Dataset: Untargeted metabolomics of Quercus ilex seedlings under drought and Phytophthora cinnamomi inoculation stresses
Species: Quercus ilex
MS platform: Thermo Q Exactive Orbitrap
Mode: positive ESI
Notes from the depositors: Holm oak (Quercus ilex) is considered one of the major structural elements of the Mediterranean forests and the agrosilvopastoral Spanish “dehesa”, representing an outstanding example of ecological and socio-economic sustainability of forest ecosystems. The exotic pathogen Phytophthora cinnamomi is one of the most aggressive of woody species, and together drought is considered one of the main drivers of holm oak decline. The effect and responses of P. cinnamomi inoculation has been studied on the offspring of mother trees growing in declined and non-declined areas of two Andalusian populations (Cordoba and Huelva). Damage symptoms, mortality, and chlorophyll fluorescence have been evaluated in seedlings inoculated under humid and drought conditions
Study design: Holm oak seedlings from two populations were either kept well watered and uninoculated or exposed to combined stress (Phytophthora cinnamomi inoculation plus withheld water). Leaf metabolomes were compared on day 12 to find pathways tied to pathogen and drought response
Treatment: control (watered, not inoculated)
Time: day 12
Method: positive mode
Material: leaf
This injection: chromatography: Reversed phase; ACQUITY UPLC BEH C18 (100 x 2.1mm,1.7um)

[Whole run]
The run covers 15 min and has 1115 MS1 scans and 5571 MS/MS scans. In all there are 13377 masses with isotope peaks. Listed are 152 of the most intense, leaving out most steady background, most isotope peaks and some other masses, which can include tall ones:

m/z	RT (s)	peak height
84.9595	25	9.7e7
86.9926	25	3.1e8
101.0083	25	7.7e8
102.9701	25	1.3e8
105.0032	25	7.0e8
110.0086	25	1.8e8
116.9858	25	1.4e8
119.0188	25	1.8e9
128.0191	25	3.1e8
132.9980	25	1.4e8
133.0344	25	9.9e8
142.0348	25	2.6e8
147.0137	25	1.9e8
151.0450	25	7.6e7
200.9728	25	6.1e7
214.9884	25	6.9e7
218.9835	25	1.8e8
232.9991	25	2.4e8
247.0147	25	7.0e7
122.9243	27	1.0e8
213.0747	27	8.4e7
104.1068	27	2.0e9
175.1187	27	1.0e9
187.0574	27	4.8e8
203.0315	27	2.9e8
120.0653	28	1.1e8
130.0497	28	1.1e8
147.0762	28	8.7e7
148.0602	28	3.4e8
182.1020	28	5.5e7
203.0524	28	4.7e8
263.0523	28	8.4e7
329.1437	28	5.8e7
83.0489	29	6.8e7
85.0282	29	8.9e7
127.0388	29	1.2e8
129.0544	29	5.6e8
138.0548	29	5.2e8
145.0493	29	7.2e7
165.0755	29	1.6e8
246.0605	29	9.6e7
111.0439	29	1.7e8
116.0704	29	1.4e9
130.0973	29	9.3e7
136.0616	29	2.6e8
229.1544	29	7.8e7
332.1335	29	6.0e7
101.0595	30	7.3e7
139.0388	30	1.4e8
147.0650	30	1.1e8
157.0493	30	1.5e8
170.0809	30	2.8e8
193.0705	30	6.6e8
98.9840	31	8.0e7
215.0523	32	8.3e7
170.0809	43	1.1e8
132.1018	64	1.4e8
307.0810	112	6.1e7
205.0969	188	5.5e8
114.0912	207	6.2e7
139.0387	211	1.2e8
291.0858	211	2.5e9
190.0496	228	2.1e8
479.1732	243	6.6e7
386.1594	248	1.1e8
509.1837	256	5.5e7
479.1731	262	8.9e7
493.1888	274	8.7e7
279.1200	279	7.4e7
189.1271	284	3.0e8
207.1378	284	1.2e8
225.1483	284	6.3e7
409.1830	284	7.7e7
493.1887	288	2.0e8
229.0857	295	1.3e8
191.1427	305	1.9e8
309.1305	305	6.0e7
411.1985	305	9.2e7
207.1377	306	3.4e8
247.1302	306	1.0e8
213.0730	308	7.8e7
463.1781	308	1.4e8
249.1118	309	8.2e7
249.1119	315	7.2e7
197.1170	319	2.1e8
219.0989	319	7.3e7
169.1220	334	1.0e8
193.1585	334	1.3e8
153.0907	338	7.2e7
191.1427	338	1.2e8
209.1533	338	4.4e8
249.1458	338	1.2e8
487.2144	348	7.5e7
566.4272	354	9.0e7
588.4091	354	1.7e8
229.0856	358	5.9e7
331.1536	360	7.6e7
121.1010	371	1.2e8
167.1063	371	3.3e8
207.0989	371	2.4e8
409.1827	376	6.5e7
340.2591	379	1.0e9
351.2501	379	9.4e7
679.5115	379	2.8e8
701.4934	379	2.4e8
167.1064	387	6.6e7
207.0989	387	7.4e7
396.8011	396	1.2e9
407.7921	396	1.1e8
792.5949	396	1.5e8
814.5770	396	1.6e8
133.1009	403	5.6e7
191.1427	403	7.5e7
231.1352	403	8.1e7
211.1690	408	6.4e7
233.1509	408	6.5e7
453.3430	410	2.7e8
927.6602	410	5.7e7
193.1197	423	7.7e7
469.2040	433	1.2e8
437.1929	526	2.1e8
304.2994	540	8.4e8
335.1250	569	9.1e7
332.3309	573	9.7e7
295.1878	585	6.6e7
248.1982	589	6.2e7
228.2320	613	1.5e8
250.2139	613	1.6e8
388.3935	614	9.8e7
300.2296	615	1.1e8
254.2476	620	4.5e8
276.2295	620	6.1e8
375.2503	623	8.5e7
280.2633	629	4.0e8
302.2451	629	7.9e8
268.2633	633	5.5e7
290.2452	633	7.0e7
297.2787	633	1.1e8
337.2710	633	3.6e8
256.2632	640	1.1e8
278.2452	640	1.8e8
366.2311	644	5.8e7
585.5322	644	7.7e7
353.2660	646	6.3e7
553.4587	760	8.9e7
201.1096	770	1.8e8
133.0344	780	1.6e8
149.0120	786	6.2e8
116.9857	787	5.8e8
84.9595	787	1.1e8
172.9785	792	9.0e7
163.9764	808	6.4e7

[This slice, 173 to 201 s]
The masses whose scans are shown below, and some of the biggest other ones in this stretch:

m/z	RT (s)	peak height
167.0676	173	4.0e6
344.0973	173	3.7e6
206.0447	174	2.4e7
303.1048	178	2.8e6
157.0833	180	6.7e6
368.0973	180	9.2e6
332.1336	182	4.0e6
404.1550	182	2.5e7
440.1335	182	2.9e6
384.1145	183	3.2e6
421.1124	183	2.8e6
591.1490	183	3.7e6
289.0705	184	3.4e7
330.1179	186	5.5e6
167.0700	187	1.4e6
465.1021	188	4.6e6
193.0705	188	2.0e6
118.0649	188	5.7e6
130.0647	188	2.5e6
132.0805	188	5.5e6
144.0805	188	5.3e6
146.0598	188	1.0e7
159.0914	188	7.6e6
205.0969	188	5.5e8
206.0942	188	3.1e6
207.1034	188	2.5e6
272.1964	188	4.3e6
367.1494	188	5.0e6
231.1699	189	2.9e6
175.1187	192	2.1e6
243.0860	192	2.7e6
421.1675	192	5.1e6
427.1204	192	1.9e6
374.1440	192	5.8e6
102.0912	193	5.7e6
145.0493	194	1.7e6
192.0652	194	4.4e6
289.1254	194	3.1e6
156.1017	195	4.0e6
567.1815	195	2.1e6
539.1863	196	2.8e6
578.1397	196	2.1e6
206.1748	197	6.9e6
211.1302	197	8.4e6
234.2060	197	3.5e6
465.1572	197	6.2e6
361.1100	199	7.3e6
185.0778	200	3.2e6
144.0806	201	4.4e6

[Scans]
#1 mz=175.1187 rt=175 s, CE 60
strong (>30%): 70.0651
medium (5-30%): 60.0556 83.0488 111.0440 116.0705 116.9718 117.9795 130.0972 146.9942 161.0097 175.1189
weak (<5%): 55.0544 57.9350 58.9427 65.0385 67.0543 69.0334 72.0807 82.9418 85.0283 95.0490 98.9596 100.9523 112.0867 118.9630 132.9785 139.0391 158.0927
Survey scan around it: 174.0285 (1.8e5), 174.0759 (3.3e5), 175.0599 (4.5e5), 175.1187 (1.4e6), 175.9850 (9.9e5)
[M+H]+ of C6H14N4O2. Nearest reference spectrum Arginine, N=C(N)NCCCC(N)C(=O)O; the fit is partial, so an isomer is as likely.
Peak formulas, by exact mass:
175.1189 C6H15N4O2+ (precursor)
158.0927 C6H12N3O2+
130.0972 C5H12N3O+
116.0705 C5H10NO2+
112.0867 C5H10N3+
72.0807 C4H10N+
70.0651 C4H8N+

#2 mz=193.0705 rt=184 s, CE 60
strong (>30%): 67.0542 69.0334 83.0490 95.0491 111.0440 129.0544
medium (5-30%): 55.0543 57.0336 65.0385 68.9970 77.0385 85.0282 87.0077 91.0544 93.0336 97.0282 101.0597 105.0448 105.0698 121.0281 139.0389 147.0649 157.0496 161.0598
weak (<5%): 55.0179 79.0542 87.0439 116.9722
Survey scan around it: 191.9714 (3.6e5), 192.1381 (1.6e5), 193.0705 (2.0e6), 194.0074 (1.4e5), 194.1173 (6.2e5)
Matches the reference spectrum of Quinic acid. Formula C7H12O6, ion [M+H]+, structure O=C(O)C1(O)CC(O)C(O)C(O)C1.
Peak formulas, by exact mass:
147.0649 C6H11O4+
139.0389 C7H7O3+
129.0544 C6H9O3+
121.0281 C7H5O2+
111.0440 C6H7O2+
101.0597 C5H9O2+
97.0282 C5H5O2+
95.0491 C6H7O+
93.0336 C6H5O+
87.0077 C3H3O3+
85.0282 C4H5O2+
83.0490 C5H7O+
69.0334 C4H5O+
67.0542 C5H7+
65.0385 C5H5+
55.0543 C4H7+

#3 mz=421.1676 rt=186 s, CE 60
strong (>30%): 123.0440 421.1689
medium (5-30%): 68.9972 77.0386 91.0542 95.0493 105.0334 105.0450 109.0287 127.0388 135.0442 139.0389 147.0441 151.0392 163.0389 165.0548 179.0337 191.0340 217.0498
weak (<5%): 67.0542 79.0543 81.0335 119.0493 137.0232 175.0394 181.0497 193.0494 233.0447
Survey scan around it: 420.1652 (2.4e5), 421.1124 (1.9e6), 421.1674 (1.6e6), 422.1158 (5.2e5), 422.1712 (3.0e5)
Tentative formulas, best first: C16H30NaO11+ 0.55; C22H29O6S+ 0.24. The first would be C16H30O11 as [M+Na]+. Assuming C16H30NaO11+: fragment formulas: 217.0498 C12H9O4+, 191.0340 C10H7O4+, 179.0337 C9H7O4+, 175.0394 C10H7O3+, 165.0548 C9H9O3+, 163.0389 C9H7O3+, 151.0392 C8H7O3+, 147.0441 C9H7O2+, 139.0389 C7H7O3+, 135.0442 C8H7O2+, 127.0388 C6H7O3+, 123.0440 C7H7O2+, 119.0493 C8H7O+, 109.0287 C6H5O2+, 105.0334 C7H5O+, 95.0493 C6H7O+, 91.0542 C7H7+, 81.0335 C5H5O+, 77.0386 C6H5+, 68.9972 C3HO2+. The spectrum may be mixed.

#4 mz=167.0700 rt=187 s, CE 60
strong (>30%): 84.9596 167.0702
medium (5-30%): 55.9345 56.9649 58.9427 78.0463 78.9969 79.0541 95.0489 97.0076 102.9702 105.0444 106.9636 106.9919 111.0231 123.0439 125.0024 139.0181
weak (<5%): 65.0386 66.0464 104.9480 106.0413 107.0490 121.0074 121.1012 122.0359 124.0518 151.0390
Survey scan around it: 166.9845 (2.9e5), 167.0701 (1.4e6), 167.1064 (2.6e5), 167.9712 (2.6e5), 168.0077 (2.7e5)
Best ion formula, uncertain: C9H11O3+. Much of the strong signal is not assigned to this ion.

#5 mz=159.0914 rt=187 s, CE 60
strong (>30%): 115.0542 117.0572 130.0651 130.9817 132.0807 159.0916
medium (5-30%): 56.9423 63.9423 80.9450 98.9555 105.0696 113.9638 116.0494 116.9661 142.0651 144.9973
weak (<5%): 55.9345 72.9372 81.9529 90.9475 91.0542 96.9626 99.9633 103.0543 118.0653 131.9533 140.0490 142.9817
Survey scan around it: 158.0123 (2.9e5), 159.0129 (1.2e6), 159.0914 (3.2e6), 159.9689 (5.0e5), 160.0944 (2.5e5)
Likely formula C10H10N2 ([M+H]+, ion C10H11N2+).
Possible structures for C10H10N2 [M+H]+ (probability):
1,2,3,4-tetrahydropyrrolo[2,3-b]indole, c1ccc2c3c([nH]c2c1)NCC3, p=39%
3-(aziridin-2-yl)-1H-indole, c1ccc2c(C3CN3)c[nH]c2c1, p=10%
2-(1H-indol-3-yl)ethanimine, N=CCc1c[nH]c2ccccc12, p=6%
other, p=45%
Peak formulas, by exact mass:
159.0916 C10H11N2+ (precursor)
142.0651 C10H8N+
132.0807 C9H10N+
130.0651 C9H8N+
117.0572 C8H7N+•
116.0494 C8H6N+
115.0542 C9H7+
105.0696 C8H9+

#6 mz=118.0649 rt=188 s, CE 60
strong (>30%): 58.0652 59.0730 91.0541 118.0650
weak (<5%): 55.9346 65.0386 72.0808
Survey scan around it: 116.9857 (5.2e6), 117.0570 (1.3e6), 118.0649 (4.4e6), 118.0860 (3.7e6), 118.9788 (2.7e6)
Ion formula C8H8N+; adduct and structure open.

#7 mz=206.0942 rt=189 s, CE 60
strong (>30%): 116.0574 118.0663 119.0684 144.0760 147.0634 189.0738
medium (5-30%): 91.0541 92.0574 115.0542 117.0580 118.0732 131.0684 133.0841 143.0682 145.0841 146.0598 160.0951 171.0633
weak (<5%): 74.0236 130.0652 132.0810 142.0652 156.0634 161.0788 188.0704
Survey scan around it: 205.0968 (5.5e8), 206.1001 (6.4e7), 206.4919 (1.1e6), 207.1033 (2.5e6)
Small ions: 115.0542 C9H7+, 91.0541 C7H7+. Often a marker: 91.0541 (benzyl or tropylium); isomers are possible. The spectrum may be mixed.

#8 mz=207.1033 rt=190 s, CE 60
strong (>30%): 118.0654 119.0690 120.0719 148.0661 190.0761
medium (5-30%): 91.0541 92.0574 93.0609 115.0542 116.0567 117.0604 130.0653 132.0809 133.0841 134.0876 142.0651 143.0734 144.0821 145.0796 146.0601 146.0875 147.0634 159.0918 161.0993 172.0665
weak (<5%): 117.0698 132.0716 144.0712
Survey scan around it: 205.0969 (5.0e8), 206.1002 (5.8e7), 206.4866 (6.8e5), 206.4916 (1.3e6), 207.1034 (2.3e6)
Precursor loses NH3 to 190.0761. Small ions: 142.0651 C10H8N+, 132.0809 C9H10N+, 130.0653 C9H8N+, 115.0542 C9H7+, 91.0541 C7H7+. Often a marker: 91.0541 (benzyl or tropylium); isomers are possible.

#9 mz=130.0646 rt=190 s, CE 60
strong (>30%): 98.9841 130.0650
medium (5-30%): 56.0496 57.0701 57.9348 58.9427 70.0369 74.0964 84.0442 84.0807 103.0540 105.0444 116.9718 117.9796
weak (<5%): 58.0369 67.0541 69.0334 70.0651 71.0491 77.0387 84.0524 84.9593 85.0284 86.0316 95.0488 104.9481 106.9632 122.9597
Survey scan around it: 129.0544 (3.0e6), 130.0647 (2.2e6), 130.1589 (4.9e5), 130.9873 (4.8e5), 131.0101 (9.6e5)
Ion formula C9H8N+; adduct and structure open. May be an in-source fragment. Much of the strong signal is not assigned to this ion.

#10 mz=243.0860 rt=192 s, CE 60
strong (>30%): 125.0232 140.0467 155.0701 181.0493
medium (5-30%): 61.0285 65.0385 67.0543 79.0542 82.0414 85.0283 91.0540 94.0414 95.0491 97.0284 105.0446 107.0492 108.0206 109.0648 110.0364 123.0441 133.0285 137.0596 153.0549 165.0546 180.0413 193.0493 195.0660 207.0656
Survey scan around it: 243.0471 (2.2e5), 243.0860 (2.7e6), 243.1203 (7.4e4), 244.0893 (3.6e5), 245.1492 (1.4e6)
Likely formula C11H14O6 ([M+H]+, ion C11H15O6+). Likely class: Organooxygen compounds.
Possible structures for C11H14O6 [M+H]+ (probability):
2,3-dihydroxy-1-(4-hydroxy-3,5-dimethoxyphenyl)propan-1-one, COc1cc(C(=O)C(O)CO)cc(OC)c1O, p=48%
methyl 2-hydroxy-2-(4-hydroxy-3,5-dimethoxyphenyl)acetate, COC(=O)C(O)c1cc(OC)c(O)c(OC)c1, p=4%
other, p=48%
Peak formulas, by exact mass:
207.0656 C11H11O4+
193.0493 C10H9O4+
181.0493 C9H9O4+
180.0413 C9H8O4+•
165.0546 C9H9O3+
155.0701 C8H11O3+
153.0549 C8H9O3+
140.0467 C7H8O3+•
137.0596 C8H9O2+
133.0285 C8H5O2+
125.0232 C6H5O3+
123.0441 C7H7O2+
110.0364 C6H6O2+•
109.0648 C7H9O+
107.0492 C7H7O+
97.0284 C5H5O2+
95.0491 C6H7O+
91.0540 C7H7+
85.0283 C4H5O2+
79.0542 C6H7+
67.0543 C5H7+
65.0385 C5H5+
61.0285 C2H5O2+

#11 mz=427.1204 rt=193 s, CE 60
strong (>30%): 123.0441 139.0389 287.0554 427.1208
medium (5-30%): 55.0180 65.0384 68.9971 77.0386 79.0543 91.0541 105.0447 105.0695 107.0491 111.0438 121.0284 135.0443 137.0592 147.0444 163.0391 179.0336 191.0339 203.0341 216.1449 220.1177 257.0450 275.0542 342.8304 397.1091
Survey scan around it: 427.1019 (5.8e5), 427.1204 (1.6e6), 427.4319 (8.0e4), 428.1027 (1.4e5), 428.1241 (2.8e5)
Precursor loses CH2O to 397.1091. Tentative formulas, best first: C17H24NaO11+ 0.69; C23H23O6S+ 0.31. The first would be C17H24O11 as [M+Na]+. Assuming C17H24NaO11+: fragments: 397.1091 C16H22NaO10+, 287.0554 C15H11O6+, 275.0542 C14H11O6+, 257.0450 C14H9O5+, 203.0341 C11H7O4+, 191.0339 C10H7O4+, 179.0336 C9H7O4+, 163.0391 C9H7O3+, 147.0444 C9H7O2+, 139.0389 C7H7O3+, 137.0592 C8H9O2+, 135.0443 C8H7O2+, 123.0441 C7H7O2+, 121.0284 C7H5O2+, 111.0438 C6H7O2+, 107.0491 C7H7O+, 105.0695 C8H9+, 91.0541 C7H7+, 79.0543 C6H7+, 77.0386 C6H5+, 68.9971 C3HO2+, 65.0384 C5H5+, 55.0180 C3H3O+.

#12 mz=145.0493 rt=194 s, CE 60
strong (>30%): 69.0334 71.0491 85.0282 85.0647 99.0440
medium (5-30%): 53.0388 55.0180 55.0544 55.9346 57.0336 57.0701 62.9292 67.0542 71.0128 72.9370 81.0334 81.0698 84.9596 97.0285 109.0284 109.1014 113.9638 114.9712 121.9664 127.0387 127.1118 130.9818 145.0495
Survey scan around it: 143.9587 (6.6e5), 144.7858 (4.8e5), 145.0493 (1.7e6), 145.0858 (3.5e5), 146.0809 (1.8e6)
Ion formula C6H9O4+; adduct and structure open.
Peak formulas, by exact mass:
145.0495 C6H9O4+ (precursor)
127.0387 C6H7O3+
109.0284 C6H5O2+
99.0440 C5H7O2+
97.0285 C5H5O2+
85.0282 C4H5O2+
81.0334 C5H5O+
71.0491 C4H7O+
71.0128 C3H3O2+
69.0334 C4H5O+
67.0542 C5H7+
57.0701 C4H9+
57.0336 C3H5O+
55.0544 C4H7+
55.0180 C3H3O+
53.0388 C4H5+

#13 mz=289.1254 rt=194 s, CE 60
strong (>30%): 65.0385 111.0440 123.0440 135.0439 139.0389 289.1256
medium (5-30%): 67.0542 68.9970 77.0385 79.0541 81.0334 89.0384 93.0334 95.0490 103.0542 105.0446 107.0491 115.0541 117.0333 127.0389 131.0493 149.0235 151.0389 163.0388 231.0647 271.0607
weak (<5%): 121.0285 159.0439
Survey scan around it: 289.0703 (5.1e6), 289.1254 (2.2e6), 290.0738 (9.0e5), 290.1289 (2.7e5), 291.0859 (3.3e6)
Small ions: 123.0440 C7H7O2+, 115.0541 C9H7+, 111.0440 C6H7O2+, 107.0491 C7H7O+, 105.0446 C6H5N2+, 103.0542 C8H7+, 95.0490 C6H7O+, 93.0334 C6H5O+, 89.0384 C7H5+, 81.0334 C5H5O+, 79.0541 C6H7+, 77.0385 C6H5+, 67.0542 C5H7+, 65.0385 C5H5+. Tentative formulas, best first: C11H22NaO7+ 0.34; C17H21O2S+ 0.11. The spectrum may be mixed.

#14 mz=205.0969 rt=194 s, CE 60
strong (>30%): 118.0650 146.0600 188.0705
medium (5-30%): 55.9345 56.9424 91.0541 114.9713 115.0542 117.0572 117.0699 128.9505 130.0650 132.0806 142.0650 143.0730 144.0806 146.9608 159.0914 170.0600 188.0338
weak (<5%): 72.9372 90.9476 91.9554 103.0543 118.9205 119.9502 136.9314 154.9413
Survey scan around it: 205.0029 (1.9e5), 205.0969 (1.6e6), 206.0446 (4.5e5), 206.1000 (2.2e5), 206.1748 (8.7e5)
Tentative: Tryptophan (C11H12N2O2, [M+H]+), NC(Cc1c[nH]c2ccccc12)C(=O)O, or a close isomer.
Peak formulas, by exact mass:
188.0705 C11H10NO2+
170.0600 C11H8NO+
159.0914 C10H11N2+
146.0600 C9H8NO+
144.0806 C10H10N+
143.0730 C10H9N+•
142.0650 C10H8N+
132.0806 C9H10N+
130.0650 C9H8N+
118.0650 C8H8N+
117.0572 C8H7N+•
115.0542 C9H7+
91.0541 C7H7+

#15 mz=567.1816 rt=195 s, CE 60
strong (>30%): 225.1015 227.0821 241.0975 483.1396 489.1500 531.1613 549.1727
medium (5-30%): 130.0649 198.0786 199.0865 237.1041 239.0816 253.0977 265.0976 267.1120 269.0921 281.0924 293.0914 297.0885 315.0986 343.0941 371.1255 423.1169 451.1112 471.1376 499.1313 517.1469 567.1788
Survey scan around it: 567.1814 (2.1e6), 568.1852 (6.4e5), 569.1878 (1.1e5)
Precursor loses 2 H2O to 531.1613. Small ions: 130.0649 C9H8N+. Often a marker: 130.0649 (indole methylene); isomers are possible. Tentative formulas, best first: C26H35N2O8S2+ 0.13.

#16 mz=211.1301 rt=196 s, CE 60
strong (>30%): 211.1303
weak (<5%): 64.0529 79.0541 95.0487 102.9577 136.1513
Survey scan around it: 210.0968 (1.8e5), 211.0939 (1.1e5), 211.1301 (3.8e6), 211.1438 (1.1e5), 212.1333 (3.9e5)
Ion formula C10H20NaO3+; adduct and structure open. Another ion of the same compound would help confirm this.

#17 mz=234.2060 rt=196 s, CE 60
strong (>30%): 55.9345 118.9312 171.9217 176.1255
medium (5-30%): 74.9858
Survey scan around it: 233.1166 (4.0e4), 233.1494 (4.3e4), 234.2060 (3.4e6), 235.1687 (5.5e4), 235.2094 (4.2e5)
Best ion formula, uncertain: C12H28NO3+. Much of the strong signal is not assigned to this ion.

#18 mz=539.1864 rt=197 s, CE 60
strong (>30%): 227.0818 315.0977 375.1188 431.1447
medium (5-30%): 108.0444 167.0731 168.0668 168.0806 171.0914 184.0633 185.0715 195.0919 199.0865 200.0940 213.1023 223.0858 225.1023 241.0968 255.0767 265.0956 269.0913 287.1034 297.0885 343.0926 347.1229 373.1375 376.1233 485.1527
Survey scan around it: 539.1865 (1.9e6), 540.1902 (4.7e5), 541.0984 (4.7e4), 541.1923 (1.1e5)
Best ion formula, uncertain: C24H31N2O12+.
Peak formulas, by exact mass:
485.1527 C21H27NO12+•
431.1447 C21H23N2O8+
375.1188 C18H19N2O7+
347.1229 C17H19N2O6+
343.0926 C17H15N2O6+
315.0977 C16H15N2O5+
287.1034 C15H15N2O4+
269.0913 C15H13N2O3+
255.0767 C14H11N2O3+
241.0968 C14H13N2O2+
227.0818 C13H11N2O2+
225.1023 C14H13N2O+
223.0858 C14H11N2O+
213.1023 C13H13N2O+
200.0940 C12H12N2O+•
199.0865 C12H11N2O+
195.0919 C13H11N2+
185.0715 C11H9N2O+
171.0914 C11H11N2+
168.0806 C12H10N+
167.0731 C12H9N+•
108.0444 C6H6NO+

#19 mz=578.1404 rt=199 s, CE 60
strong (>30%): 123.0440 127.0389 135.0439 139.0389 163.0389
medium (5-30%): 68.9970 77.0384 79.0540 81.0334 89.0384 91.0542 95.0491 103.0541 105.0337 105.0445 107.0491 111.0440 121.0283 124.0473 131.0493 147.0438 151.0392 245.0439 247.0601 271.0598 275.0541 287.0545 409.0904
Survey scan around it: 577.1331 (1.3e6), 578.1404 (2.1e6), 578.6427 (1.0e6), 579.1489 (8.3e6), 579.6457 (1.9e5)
Small ions: 139.0389 C7H7O3+, 127.0389 C6H7O3+, 123.0440 C7H7O2+, 111.0440 C6H7O2+, 107.0491 C7H7O+, 105.0445 C6H5N2+, 103.0541 C8H7+, 95.0491 C6H7O+, 91.0542 C7H7+, 89.0384 C7H5+, 81.0334 C5H5O+, 79.0540 C6H7+, 77.0384 C6H5+.

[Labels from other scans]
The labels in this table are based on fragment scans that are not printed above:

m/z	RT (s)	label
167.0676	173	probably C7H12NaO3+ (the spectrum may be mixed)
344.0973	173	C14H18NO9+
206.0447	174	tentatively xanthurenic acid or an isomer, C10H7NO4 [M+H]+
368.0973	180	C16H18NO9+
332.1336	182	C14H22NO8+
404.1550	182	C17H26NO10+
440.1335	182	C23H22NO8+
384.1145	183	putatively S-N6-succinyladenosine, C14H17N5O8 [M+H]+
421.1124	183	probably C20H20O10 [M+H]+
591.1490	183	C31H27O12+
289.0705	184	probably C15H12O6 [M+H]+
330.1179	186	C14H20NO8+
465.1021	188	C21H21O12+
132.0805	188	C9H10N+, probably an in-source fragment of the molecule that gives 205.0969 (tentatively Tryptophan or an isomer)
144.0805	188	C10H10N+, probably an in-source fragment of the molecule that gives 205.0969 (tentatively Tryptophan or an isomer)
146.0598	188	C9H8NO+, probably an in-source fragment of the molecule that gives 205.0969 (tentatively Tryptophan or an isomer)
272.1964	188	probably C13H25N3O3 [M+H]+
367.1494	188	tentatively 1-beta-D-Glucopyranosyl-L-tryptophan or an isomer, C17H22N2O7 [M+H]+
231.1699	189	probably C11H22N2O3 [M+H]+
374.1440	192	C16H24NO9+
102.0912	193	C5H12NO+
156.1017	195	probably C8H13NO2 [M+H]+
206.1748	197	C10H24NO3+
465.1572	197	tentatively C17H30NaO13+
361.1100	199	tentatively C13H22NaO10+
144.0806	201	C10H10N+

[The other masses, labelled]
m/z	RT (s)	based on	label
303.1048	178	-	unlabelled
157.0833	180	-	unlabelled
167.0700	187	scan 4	tentatively C9H11O3+ (the spectrum may be mixed)
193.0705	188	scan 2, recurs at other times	putatively Quinic acid, C7H12O6 [M+H]+ (perhaps background, or a peak's tail)
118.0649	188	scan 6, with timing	C8H8N+, probably an in-source fragment of the molecule that gives 205.0969 (tentatively Tryptophan or an isomer)
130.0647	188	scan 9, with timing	C9H8N+, probably an in-source fragment of the molecule that gives 205.0969 (tentatively Tryptophan or an isomer)
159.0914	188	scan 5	probably C10H10N2 [M+H]+
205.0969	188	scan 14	tentatively Tryptophan or an isomer, C11H12N2O2 [M+H]+
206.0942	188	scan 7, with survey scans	probably an isotope peak of 205.0969
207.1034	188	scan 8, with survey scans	probably an isotope peak of 205.0969
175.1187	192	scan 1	tentatively Arginine or an isomer, C6H14N4O2 [M+H]+
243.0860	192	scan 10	probably C11H14O6 [M+H]+
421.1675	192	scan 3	unlabelled
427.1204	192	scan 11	unlabelled
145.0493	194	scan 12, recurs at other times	C6H9O4+ (perhaps background, or a peak's tail)
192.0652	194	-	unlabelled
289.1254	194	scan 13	unlabelled
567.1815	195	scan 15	unlabelled
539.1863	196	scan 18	tentatively C24H31N2O12+
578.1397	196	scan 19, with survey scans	probably an isotope peak of 577.1332
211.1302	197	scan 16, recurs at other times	probably C10H20NaO3+ (perhaps background, or a peak's tail)
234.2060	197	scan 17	tentatively C12H28NO3+ (the spectrum may be mixed)
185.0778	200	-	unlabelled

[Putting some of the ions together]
- At 188 s, 6 masses probably come from one molecule, tentatively Tryptophan or an isomer (C11H12N2O2): 205.0969 [M+H]+, 118.0649 fragment, 130.0647 fragment, 132.0805 fragment, 144.0805 fragment and 146.0598 fragment.